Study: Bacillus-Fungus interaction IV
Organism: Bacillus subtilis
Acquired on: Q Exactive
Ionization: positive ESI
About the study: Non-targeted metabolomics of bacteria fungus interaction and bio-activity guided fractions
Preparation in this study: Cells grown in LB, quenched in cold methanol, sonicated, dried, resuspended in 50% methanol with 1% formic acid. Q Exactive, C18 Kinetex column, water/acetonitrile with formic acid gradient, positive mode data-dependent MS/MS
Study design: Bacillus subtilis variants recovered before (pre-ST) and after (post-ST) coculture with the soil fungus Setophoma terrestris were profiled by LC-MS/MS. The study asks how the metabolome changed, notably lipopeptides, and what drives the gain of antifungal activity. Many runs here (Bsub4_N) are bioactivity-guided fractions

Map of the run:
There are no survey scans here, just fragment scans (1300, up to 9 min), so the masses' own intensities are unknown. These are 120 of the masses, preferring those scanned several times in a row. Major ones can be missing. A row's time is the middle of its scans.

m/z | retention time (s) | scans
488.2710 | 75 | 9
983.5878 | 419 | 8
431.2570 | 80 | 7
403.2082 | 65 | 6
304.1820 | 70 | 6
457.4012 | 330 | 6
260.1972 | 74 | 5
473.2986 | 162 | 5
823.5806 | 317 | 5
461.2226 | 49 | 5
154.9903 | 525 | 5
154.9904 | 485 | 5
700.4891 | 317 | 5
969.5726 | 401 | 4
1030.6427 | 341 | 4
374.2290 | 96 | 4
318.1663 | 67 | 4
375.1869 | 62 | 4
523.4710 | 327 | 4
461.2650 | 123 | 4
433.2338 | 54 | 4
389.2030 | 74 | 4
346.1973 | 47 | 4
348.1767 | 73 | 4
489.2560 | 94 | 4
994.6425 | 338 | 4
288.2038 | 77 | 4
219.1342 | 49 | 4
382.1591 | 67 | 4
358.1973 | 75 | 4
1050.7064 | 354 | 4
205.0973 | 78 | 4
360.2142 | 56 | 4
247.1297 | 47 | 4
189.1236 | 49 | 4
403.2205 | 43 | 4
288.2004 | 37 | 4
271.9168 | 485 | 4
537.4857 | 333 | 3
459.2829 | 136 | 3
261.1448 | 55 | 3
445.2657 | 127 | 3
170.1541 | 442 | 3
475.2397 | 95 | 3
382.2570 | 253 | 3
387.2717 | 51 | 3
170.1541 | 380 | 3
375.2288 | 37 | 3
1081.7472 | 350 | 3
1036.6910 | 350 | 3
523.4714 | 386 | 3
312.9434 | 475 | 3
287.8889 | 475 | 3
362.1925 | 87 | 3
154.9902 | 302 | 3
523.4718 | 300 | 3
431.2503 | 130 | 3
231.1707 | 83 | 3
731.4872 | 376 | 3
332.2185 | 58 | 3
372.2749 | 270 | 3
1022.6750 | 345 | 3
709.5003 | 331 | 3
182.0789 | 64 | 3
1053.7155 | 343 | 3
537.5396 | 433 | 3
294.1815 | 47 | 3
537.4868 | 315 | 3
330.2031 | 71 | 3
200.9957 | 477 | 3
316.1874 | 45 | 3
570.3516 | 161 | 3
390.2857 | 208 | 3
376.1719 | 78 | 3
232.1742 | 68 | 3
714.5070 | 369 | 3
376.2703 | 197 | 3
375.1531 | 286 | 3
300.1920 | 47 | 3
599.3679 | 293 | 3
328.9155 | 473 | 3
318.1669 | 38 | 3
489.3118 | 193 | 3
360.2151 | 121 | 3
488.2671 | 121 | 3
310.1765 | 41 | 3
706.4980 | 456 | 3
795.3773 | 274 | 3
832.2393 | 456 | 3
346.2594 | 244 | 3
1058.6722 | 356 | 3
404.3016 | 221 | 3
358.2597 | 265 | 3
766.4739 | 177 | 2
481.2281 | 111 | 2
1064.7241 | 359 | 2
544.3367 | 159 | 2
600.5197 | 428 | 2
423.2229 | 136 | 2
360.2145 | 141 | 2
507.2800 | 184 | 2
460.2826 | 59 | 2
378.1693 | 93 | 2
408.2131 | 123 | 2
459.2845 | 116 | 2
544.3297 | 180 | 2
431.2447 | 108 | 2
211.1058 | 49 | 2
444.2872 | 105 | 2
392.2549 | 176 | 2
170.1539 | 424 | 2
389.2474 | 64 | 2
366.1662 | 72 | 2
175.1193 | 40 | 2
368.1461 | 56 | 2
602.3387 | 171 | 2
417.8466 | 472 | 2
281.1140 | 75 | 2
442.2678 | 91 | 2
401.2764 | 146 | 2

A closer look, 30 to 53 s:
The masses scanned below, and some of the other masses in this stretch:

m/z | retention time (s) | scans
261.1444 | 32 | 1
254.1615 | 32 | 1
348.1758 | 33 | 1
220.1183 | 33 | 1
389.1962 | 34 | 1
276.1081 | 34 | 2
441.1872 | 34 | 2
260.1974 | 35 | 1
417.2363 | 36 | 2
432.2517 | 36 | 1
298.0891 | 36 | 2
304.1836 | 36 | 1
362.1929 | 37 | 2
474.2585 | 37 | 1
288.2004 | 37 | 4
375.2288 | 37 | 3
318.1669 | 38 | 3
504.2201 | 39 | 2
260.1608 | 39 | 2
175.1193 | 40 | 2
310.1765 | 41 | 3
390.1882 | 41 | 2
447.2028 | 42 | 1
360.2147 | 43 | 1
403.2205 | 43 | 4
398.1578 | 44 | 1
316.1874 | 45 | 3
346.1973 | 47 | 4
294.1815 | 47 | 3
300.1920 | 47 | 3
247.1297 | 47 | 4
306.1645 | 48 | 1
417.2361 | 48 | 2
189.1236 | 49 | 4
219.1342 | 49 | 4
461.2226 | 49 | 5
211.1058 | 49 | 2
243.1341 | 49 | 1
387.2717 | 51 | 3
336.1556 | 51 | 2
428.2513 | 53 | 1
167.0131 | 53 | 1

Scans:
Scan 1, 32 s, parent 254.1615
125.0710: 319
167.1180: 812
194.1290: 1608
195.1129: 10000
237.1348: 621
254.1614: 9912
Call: [M+H]+ of C11H19N5O2; a weak lead is Verpacamide A, NC(N)=NCCCC1NC(=O)C2CCCN2C1=O or something close to it. Class: Carboxylic acids and derivatives.
Peaks:
167.1180 C9H15N2O+ loss of C2H5N3O
194.1290 C10H16N3O+ loss of CH4N2O
195.1129 C10H15N2O2+ loss of CH5N3
237.1348 C11H17N4O2+ loss of NH3
254.1614 precursor

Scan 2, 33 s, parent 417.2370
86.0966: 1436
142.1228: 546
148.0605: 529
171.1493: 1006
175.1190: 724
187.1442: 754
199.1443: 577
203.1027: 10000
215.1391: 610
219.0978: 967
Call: Small ions: 86.0966 C5H12N+. Ranked ion formulas (unconfirmed): C23H33N2O5+ 0.24.

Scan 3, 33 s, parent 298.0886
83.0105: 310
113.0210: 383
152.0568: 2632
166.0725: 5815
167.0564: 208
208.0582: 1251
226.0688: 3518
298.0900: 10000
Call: Likely formula C11H17NO7 ([M+Na]+, ion C11H17NNaO7+).

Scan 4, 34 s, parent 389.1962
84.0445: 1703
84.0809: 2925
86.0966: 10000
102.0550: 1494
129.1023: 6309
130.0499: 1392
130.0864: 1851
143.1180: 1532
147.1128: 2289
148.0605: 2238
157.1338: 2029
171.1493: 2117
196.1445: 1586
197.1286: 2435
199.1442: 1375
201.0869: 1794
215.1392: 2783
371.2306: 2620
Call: Small ions: 157.1338 C8H17N2O+, 147.1128 C6H15N2O2+, 130.0864 C6H12NO2+, 130.0499 C5H8NO3+, 102.0550 C4H8NO2+, 86.0966 C5H12N+, 84.0809 C5H10N+, 84.0445 C4H6NO+.

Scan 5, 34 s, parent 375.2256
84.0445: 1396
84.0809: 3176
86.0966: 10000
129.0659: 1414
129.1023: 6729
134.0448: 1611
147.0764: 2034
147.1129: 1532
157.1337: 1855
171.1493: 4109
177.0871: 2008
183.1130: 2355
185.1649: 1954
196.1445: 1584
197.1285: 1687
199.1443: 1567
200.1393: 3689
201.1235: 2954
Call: Best ion formula, uncertain: C16H31N4O6+. This ion alone may not settle the call.
Peaks:
84.0445 C4H6NO+
84.0809 C5H10N+
86.0966 C5H12N+
129.0659 C5H9N2O2+
129.1023 C6H13N2O+
134.0448 C4H8NO4+
147.0764 C5H11N2O3+
147.1129 C6H15N2O2+
157.1337 C8H17N2O+
171.1493 C9H19N2O+
177.0871 C6H13N2O4+
183.1130 C9H15N2O2+
185.1649 C10H21N2O+
196.1445 C10H18N3O+
197.1285 C10H17N2O2+
199.1443 C10H19N2O2+
200.1393 C9H18N3O2+
201.1235 C9H17N2O3+

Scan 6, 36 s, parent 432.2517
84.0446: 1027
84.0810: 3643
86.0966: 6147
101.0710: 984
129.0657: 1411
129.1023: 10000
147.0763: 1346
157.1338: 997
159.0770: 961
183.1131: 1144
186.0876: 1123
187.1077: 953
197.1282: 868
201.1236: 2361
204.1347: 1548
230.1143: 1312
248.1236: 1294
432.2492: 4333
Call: Small ions: 157.1338 C8H17N2O+, 147.0763 C5H11N2O3+, 129.0657 C5H9N2O2+, 101.0710 C4H9N2O+, 86.0966 C5H12N+, 84.0810 C5H10N+, 84.0446 C4H6NO+.

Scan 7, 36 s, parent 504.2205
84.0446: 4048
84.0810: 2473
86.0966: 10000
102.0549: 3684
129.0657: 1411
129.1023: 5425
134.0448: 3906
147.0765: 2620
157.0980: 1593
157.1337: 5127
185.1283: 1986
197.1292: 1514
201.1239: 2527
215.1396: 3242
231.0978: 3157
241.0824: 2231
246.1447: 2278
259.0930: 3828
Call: Small ions: 157.1337 C8H17N2O+, 147.0765 C5H11N2O3+, 129.0657 C5H9N2O2+, 102.0549 C4H8NO2+, 86.0966 C5H12N+, 84.0810 C5H10N+, 84.0446 C4H6NO+.

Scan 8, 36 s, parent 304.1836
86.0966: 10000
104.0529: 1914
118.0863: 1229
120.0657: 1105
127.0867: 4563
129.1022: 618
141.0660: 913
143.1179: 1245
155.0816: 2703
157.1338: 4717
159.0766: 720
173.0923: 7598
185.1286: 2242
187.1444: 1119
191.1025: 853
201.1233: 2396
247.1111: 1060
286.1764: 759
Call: Small ions: 120.0657 C4H10NO3+, 118.0863 C5H12NO2+, 86.0966 C5H12N+.

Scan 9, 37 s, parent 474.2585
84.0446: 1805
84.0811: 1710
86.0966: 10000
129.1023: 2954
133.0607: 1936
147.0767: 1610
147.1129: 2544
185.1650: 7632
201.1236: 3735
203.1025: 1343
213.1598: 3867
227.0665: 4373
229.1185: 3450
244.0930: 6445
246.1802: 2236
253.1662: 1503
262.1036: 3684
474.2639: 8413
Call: Small ions: 147.1129 C6H15N2O2+, 147.0767 C5H11N2O3+, 86.0966 C5H12N+, 84.0811 C5H10N+, 84.0446 C4H6NO+.

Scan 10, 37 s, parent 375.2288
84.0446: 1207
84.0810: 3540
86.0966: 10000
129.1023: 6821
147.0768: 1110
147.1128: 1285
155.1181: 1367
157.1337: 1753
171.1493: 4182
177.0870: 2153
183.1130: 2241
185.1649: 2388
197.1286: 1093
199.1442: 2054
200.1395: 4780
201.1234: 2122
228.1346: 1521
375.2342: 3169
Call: Small ions: 157.1337 C8H17N2O+, 155.1181 C8H15N2O+, 147.1128 C6H15N2O2+, 147.0768 C5H11N2O3+, 86.0966 C5H12N+, 84.0810 C5H10N+, 84.0446 C4H6NO+.

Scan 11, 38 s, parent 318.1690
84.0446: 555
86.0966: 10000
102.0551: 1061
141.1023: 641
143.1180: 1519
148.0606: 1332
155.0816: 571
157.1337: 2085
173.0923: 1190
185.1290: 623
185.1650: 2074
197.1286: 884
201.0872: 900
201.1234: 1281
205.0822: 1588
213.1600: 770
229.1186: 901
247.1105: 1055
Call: Likely formula C13H23N3O6 ([M+H]+, ion C13H24N3O6+).
Peaks:
84.0446 C4H6NO+
86.0966 C5H12N+
102.0551 C4H8NO2+
141.1023 C7H13N2O+
143.1180 C7H15N2O+
148.0606 C5H10NO4+
155.0816 C7H11N2O2+
157.1337 C8H17N2O+
173.0923 C7H13N2O3+
185.1290 C9H17N2O2+
185.1650 C10H21N2O+
197.1286 C10H17N2O2+
201.0872 C8H13N2O4+
201.1234 C9H17N2O3+
205.0822 C7H13N2O5+
213.1600 C11H21N2O2+
229.1186 C10H17N2O4+ loss of C3H7NO2

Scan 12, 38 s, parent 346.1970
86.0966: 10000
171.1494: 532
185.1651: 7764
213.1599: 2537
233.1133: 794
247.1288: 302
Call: Likely formula C15H27N3O6 ([M+H]+, ion C15H28N3O6+). Class: Polypeptides.
Peaks:
86.0966 C5H12N+
171.1494 C9H19N2O+
185.1651 C10H21N2O+
213.1599 C11H21N2O2+
233.1133 C9H17N2O5+

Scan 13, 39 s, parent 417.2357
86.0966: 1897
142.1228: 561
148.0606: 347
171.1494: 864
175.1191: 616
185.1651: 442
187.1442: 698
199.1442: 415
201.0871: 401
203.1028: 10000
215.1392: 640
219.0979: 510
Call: Small ions: 86.0966 C5H12N+. Ranked ion formulas (unconfirmed): C18H33N4O7+ 0.23.

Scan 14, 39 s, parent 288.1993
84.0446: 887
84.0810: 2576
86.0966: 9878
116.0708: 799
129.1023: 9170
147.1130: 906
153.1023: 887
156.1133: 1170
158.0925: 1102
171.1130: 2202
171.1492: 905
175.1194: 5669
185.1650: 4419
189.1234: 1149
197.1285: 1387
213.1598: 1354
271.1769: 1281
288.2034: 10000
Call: Small ions: 147.1130 C6H15N2O2+, 116.0708 C5H10NO2+, 86.0966 C5H12N+, 84.0810 C5H10N+, 84.0446 C4H6NO+.

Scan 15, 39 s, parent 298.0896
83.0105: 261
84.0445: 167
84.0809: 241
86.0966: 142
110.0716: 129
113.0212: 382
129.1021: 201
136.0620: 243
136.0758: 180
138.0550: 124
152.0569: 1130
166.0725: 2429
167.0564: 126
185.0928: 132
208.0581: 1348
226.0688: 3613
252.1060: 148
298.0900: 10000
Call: Likely formula C11H17NO7 ([M+Na]+, ion C11H17NNaO7+).
Candidates for C11H17NO7 [M+Na]+, with the chance of each:
CC(O)=NC1C2OCC(O2)C(O)C1OC(C)C(=O)O (0.25)
CC(=O)NC1C2COC(O2)C(O)C1OC(C)C(=O)O (0.10)
C=CC(=O)OC(C(C=O)NC(C)=O)C(O)C(O)CO (0.05)
something else (0.60)
Peaks:
83.0105 C2H4NaO2+
84.0445 C4H6NO+
84.0809 C5H10N+
113.0212 C3H6NaO3+
136.0758 C8H10NO+
208.0581 C8H11NNaO4+ loss of C3H6O3
226.0688 C8H13NNaO5+ loss of C3H4O2
298.0900 precursor

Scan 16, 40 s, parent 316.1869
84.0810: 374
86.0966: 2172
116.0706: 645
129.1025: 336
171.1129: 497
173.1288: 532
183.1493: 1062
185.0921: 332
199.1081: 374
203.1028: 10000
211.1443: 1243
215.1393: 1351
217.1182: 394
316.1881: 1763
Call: [M+H]+ of C14H25N3O5; a weak lead is Ile-Pro-Ser, CCC(C)C(N)C(=O)N1CCCC1C(=O)NC(CO)C(=O)O or something close to it. Class: Polypeptides.
Candidates for C14H25N3O5 [M+H]+, with the chance of each:
Ile-Pro-Ser, CCC(C)C(N)C(=O)N1CCCC1C(=O)NC(CO)C(=O)O (0.25)
Leu-Pro-Ser, CC(C)CC(N)C(=O)N1CCCC1C(=O)NC(CO)C(=O)O (0.20)
something else (0.55)
Peaks:
86.0966 C5H12N+
116.0706 C5H10NO2+
171.1129 C8H15N2O2+
173.1288 C8H17N2O2+
183.1493 C10H19N2O+
203.1028 C8H15N2O4+
211.1443 C11H19N2O2+
215.1393 C10H19N2O3+
316.1881 precursor

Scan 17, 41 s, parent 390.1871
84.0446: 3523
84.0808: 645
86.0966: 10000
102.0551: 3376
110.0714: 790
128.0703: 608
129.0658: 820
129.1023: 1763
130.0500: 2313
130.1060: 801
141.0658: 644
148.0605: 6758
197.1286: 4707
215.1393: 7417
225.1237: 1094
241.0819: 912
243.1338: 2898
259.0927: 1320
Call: [M+H]+ of C16H27N3O8; a weak lead is Leu-Glu-Glu, CC(C)CC(N)C(=O)NC(CCC(=O)O)C(=O)NC(CCC(=O)O)C(=O)O or something close to it. Class: Polypeptides.
Candidates for C16H27N3O8 [M+H]+, with the chance of each:
Leu-Glu-Glu, CC(C)CC(N)C(=O)NC(CCC(=O)O)C(=O)NC(CCC(=O)O)C(=O)O (0.40)
Ile-Glu-Glu, CCC(C)C(N)C(=O)NC(CCC(=O)O)C(=O)NC(CCC(=O)O)C(=O)O (0.06)
something else (0.54)
Peaks:
84.0446 C4H6NO+
84.0808 C5H10N+
86.0966 C5H12N+
102.0551 C4H8NO2+
110.0714 C5H8N3+
128.0703 C6H10NO2+
129.0658 C5H9N2O2+
129.1023 C6H13N2O+
130.0500 C5H8NO3+
141.0658 C6H9N2O2+
148.0605 C5H10NO4+
197.1286 C10H17N2O2+
215.1393 C10H19N2O3+
225.1237 C11H17N2O3+
241.0819 C10H13N2O5+
243.1338 C11H19N2O4+
259.0927 C10H15N2O6+

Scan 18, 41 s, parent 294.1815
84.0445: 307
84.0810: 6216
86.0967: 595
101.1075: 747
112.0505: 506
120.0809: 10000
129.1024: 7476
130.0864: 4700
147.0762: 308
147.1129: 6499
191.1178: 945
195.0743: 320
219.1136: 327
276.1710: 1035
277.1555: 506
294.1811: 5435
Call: [M+H]+ of C15H23N3O3; probably phenylalanyllysine, NCCCCC(NC(=O)C(N)Cc1ccccc1)C(=O)O or a near isomer. Class: Carboxylic acids and derivatives.
Peaks:
84.0810 C5H10N+
86.0967 C5H12N+
101.1075 C5H13N2+
112.0505 C4H6N3O+
120.0809 C8H10N+
129.1024 C6H13N2O+
130.0864 C6H12NO2+
147.1129 C6H15N2O2+
191.1178 C11H15N2O+
276.1710 C15H22N3O2+ loss of H2O
277.1555 C15H21N2O3+ loss of NH3
294.1811 precursor

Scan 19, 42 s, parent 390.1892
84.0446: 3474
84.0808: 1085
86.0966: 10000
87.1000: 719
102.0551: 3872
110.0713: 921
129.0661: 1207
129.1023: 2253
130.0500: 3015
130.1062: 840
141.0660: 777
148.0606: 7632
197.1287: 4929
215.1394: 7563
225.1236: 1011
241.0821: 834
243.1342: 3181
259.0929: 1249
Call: [M+H]+ of C16H27N3O8; a weak lead is Glu-Leu-Glu, CC(C)CC(NC(=O)C(N)CCC(=O)O)C(=O)NC(CCC(=O)O)C(=O)O or something close to it. Class: Polypeptides.
Peaks:
84.0446 C4H6NO+
84.0808 C5H10N+
86.0966 C5H12N+
102.0551 C4H8NO2+
110.0713 C5H8N3+
129.0661 C5H9N2O2+
129.1023 C6H13N2O+
130.0500 C5H8NO3+
141.0660 C6H9N2O2+
148.0606 C5H10NO4+
197.1287 C10H17N2O2+
215.1394 C10H19N2O3+
225.1236 C11H17N2O3+
241.0821 C10H13N2O5+
243.1342 C11H19N2O4+
259.0929 C10H15N2O6+

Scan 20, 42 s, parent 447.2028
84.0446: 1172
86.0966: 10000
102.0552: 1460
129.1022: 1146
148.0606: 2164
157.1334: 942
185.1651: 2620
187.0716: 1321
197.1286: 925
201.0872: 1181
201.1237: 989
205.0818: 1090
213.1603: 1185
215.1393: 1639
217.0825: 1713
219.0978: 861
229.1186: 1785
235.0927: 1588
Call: Small ions: 102.0552 C4H8NO2+, 86.0966 C5H12N+, 84.0446 C4H6NO+.

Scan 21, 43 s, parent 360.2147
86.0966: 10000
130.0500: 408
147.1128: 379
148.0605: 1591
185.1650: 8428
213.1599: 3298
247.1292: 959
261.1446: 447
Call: Likely formula C16H29N3O6 ([M+H]+, ion C16H30N3O6+). Class: Polypeptides.
Candidates for C16H29N3O6 [M+H]+, with the chance of each:
Leu-Val-Glu, CC(C)CC(N)C(=O)NC(C(=O)NC(CCC(=O)O)C(=O)O)C(C)C (0.18)
Ile-Val-Glu, CCC(C)C(N)C(=O)NC(C(=O)NC(CCC(=O)O)C(=O)O)C(C)C (0.09)
Val-Leu-Glu, CC(C)CC(NC(=O)C(N)C(C)C)C(=O)NC(CCC(=O)O)C(=O)O (0.04)
something else (0.69)
Peaks:
86.0966 C5H12N+
130.0500 C5H8NO3+
148.0605 C5H10NO4+
185.1650 C10H21N2O+
213.1599 C11H21N2O2+
247.1292 C10H19N2O5+
261.1446 C11H21N2O5+ loss of C5H9NO

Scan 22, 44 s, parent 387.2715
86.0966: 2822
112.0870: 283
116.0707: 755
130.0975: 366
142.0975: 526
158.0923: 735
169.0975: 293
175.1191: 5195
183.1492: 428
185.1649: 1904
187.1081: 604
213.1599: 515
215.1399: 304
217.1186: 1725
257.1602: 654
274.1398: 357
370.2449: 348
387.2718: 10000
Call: [M+H]+ of C17H34N6O4; a weak lead is VIR, CCC(C)C(NC(=O)C(N)C(C)C)C(=O)NC(CCCN=C(N)N)C(=O)O or something close to it. Class: Polypeptides.
Peaks:
86.0966 C5H12N+
112.0870 C5H10N3+
116.0707 C5H10NO2+
130.0975 C5H12N3O+
142.0975 C6H12N3O+
158.0923 C6H12N3O2+
169.0975 C8H13N2O2+
175.1191 C6H15N4O2+
183.1492 C10H19N2O+
185.1649 C10H21N2O+
187.1081 C8H15N2O3+
213.1599 C11H21N2O2+
215.1399 C10H19N2O3+
217.1186 C9H17N2O4+
257.1602 C11H21N4O3+
370.2449 C17H32N5O4+ loss of NH3
387.2718 precursor

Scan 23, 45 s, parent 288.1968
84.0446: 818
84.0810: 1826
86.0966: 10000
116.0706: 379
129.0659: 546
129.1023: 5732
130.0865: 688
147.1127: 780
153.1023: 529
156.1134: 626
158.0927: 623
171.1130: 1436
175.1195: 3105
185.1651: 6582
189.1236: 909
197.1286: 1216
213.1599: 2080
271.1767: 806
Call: Small ions: 130.0865 C6H12NO2+, 86.0966 C5H12N+, 84.0810 C5H10N+, 84.0446 C4H6NO+.

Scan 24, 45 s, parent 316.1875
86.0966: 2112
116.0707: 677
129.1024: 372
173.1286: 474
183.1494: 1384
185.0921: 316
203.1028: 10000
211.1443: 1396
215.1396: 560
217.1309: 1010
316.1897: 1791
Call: [M+H]+ of C14H25N3O5; a weak lead is Ile-Pro-Ser, CCC(C)C(N)C(=O)N1CCCC1C(=O)NC(CO)C(=O)O or something close to it. Class: Polypeptides.
Candidates for C14H25N3O5 [M+H]+, with the chance of each:
Ile-Pro-Ser, CCC(C)C(N)C(=O)N1CCCC1C(=O)NC(CO)C(=O)O (0.25)
Leu-Pro-Ser, CC(C)CC(N)C(=O)N1CCCC1C(=O)NC(CO)C(=O)O (0.20)
something else (0.55)
Peaks:
86.0966 C5H12N+
116.0707 C5H10NO2+
173.1286 C8H17N2O2+
183.1494 C10H19N2O+
203.1028 C8H15N2O4+
211.1443 C11H19N2O2+
215.1396 C10H19N2O3+
316.1897 precursor

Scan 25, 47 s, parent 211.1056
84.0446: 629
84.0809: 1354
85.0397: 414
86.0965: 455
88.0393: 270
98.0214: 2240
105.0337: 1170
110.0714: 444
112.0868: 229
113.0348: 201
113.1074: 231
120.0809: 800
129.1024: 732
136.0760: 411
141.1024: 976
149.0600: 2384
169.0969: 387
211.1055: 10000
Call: Best ion formula, uncertain: C8H16N2NaO3+.
Peaks:
84.0446 C4H6NO+
84.0809 C5H10N+
85.0397 C3H5N2O+
86.0965 C5H12N+
88.0393 C3H6NO2+
98.0214 C2H5NNaO2+
105.0337 C7H5O+
113.0348 C4H5N2O2+
113.1074 C6H13N2+ loss of C2H3NaO3
120.0809 C8H10N+
129.1024 C6H13N2O+ loss of C2H3NaO2
136.0760 C8H10NO+
141.1024 C7H13N2O+ loss of CH3NaO2
169.0969 C8H13N2O2+
211.1055 precursor

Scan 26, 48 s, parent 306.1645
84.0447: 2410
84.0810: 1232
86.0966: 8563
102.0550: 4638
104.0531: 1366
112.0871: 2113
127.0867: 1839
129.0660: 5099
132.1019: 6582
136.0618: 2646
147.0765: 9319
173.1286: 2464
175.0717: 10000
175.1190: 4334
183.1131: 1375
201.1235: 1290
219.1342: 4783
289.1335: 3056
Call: Small ions: 147.0765 C5H11N2O3+, 129.0660 C5H9N2O2+, 127.0867 C6H11N2O+, 102.0550 C4H8NO2+, 86.0966 C5H12N+, 84.0810 C5H10N+, 84.0447 C4H6NO+.

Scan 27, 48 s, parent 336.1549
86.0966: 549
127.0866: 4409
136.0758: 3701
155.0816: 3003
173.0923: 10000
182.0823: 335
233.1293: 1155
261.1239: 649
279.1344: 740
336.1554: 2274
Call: [M+H]+ of C16H21N3O5; a weak lead is Gly-Pro-Tyr, NCC(=O)N1CCCC1C(=O)NC(Cc1ccc(O)cc1)C(=O)O or something close to it.
Peaks:
86.0966 C5H12N+
127.0866 C6H11N2O+
136.0758 C8H10NO+
155.0816 C7H11N2O2+
173.0923 C7H13N2O3+
233.1293 C13H17N2O2+
261.1239 C14H17N2O3+ loss of C2H5NO2
279.1344 C14H19N2O4+ loss of C2H3NO
336.1554 precursor

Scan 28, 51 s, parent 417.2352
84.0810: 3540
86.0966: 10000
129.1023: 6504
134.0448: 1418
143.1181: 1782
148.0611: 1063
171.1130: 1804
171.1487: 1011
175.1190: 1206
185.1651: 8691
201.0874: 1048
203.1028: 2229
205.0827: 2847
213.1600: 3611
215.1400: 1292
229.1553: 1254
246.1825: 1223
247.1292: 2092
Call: Likely formula C18H32N4O7 ([M+H]+, ion C18H33N4O7+). This scan alone may not settle the call.
Peaks:
84.0810 C5H10N+
86.0966 C5H12N+
129.1023 C6H13N2O+
134.0448 C4H8NO4+
143.1181 C7H15N2O+
148.0611 C5H10NO4+
171.1130 C8H15N2O2+
171.1487 C9H19N2O+
175.1190 C6H15N4O2+
185.1651 C10H21N2O+
201.0874 C8H13N2O4+
203.1028 C8H15N2O4+
205.0827 C7H13N2O5+
213.1600 C11H21N2O2+
215.1400 C10H19N2O3+
229.1553 C11H21N2O3+
246.1825 C11H24N3O3+
247.1292 C10H19N2O5+

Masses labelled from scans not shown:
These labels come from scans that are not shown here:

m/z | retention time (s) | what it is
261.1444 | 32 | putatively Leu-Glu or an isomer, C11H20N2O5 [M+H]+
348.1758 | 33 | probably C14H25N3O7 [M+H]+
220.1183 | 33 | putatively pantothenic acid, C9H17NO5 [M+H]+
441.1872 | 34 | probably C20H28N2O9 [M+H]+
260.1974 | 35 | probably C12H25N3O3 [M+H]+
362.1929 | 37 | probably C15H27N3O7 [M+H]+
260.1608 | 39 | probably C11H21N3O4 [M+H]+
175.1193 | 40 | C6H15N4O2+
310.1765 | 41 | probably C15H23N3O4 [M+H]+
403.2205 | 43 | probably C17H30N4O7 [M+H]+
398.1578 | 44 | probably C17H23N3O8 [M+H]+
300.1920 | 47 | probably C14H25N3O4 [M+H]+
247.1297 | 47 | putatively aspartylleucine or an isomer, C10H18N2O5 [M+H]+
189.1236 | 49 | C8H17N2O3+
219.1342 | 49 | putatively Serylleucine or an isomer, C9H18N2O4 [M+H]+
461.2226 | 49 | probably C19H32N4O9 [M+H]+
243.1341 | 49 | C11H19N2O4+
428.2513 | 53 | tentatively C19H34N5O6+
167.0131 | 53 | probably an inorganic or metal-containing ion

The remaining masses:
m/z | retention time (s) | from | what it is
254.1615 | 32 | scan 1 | tentatively Verpacamide A or an isomer, C11H19N5O2 [M+H]+
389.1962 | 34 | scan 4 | not assigned
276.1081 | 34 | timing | probably [M+H]+ of the molecule that gives 298.0891 (C11H17NO7)
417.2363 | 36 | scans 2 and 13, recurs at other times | not assigned (perhaps background, or a peak's tail)
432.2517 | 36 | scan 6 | not assigned
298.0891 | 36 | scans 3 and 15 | probably C11H17NO7 [M+Na]+
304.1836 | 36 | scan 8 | not assigned
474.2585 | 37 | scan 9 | not assigned
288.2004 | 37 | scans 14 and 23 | not assigned
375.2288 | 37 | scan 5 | tentatively C16H31N4O6+
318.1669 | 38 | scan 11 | probably C13H23N3O6 [M+H]+
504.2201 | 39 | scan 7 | not assigned
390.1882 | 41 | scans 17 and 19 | tentatively Leu-Glu-Glu or an isomer, C16H27N3O8 [M+H]+
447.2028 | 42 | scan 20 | not assigned
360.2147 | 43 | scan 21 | probably C16H29N3O6 [M+H]+
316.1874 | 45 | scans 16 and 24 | tentatively Ile-Pro-Ser or an isomer, C14H25N3O5 [M+H]+
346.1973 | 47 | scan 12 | probably C15H27N3O6 [M+H]+
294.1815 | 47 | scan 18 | likely phenylalanyllysine or an isomer, C15H23N3O3 [M+H]+
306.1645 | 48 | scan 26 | not assigned
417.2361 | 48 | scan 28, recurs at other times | probably C18H32N4O7 [M+H]+ (perhaps background, or a peak's tail)
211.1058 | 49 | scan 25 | tentatively C8H16N2NaO3+
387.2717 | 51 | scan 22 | tentatively VIR or an isomer, C17H34N6O4 [M+H]+
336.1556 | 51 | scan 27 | tentatively Gly-Pro-Tyr or an isomer, C16H21N3O5 [M+H]+

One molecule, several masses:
- At 36 s, 2 masses probably come from one molecule, C11H17NO7: 298.0891 [M+Na]+ and 276.1081 [M+H]+.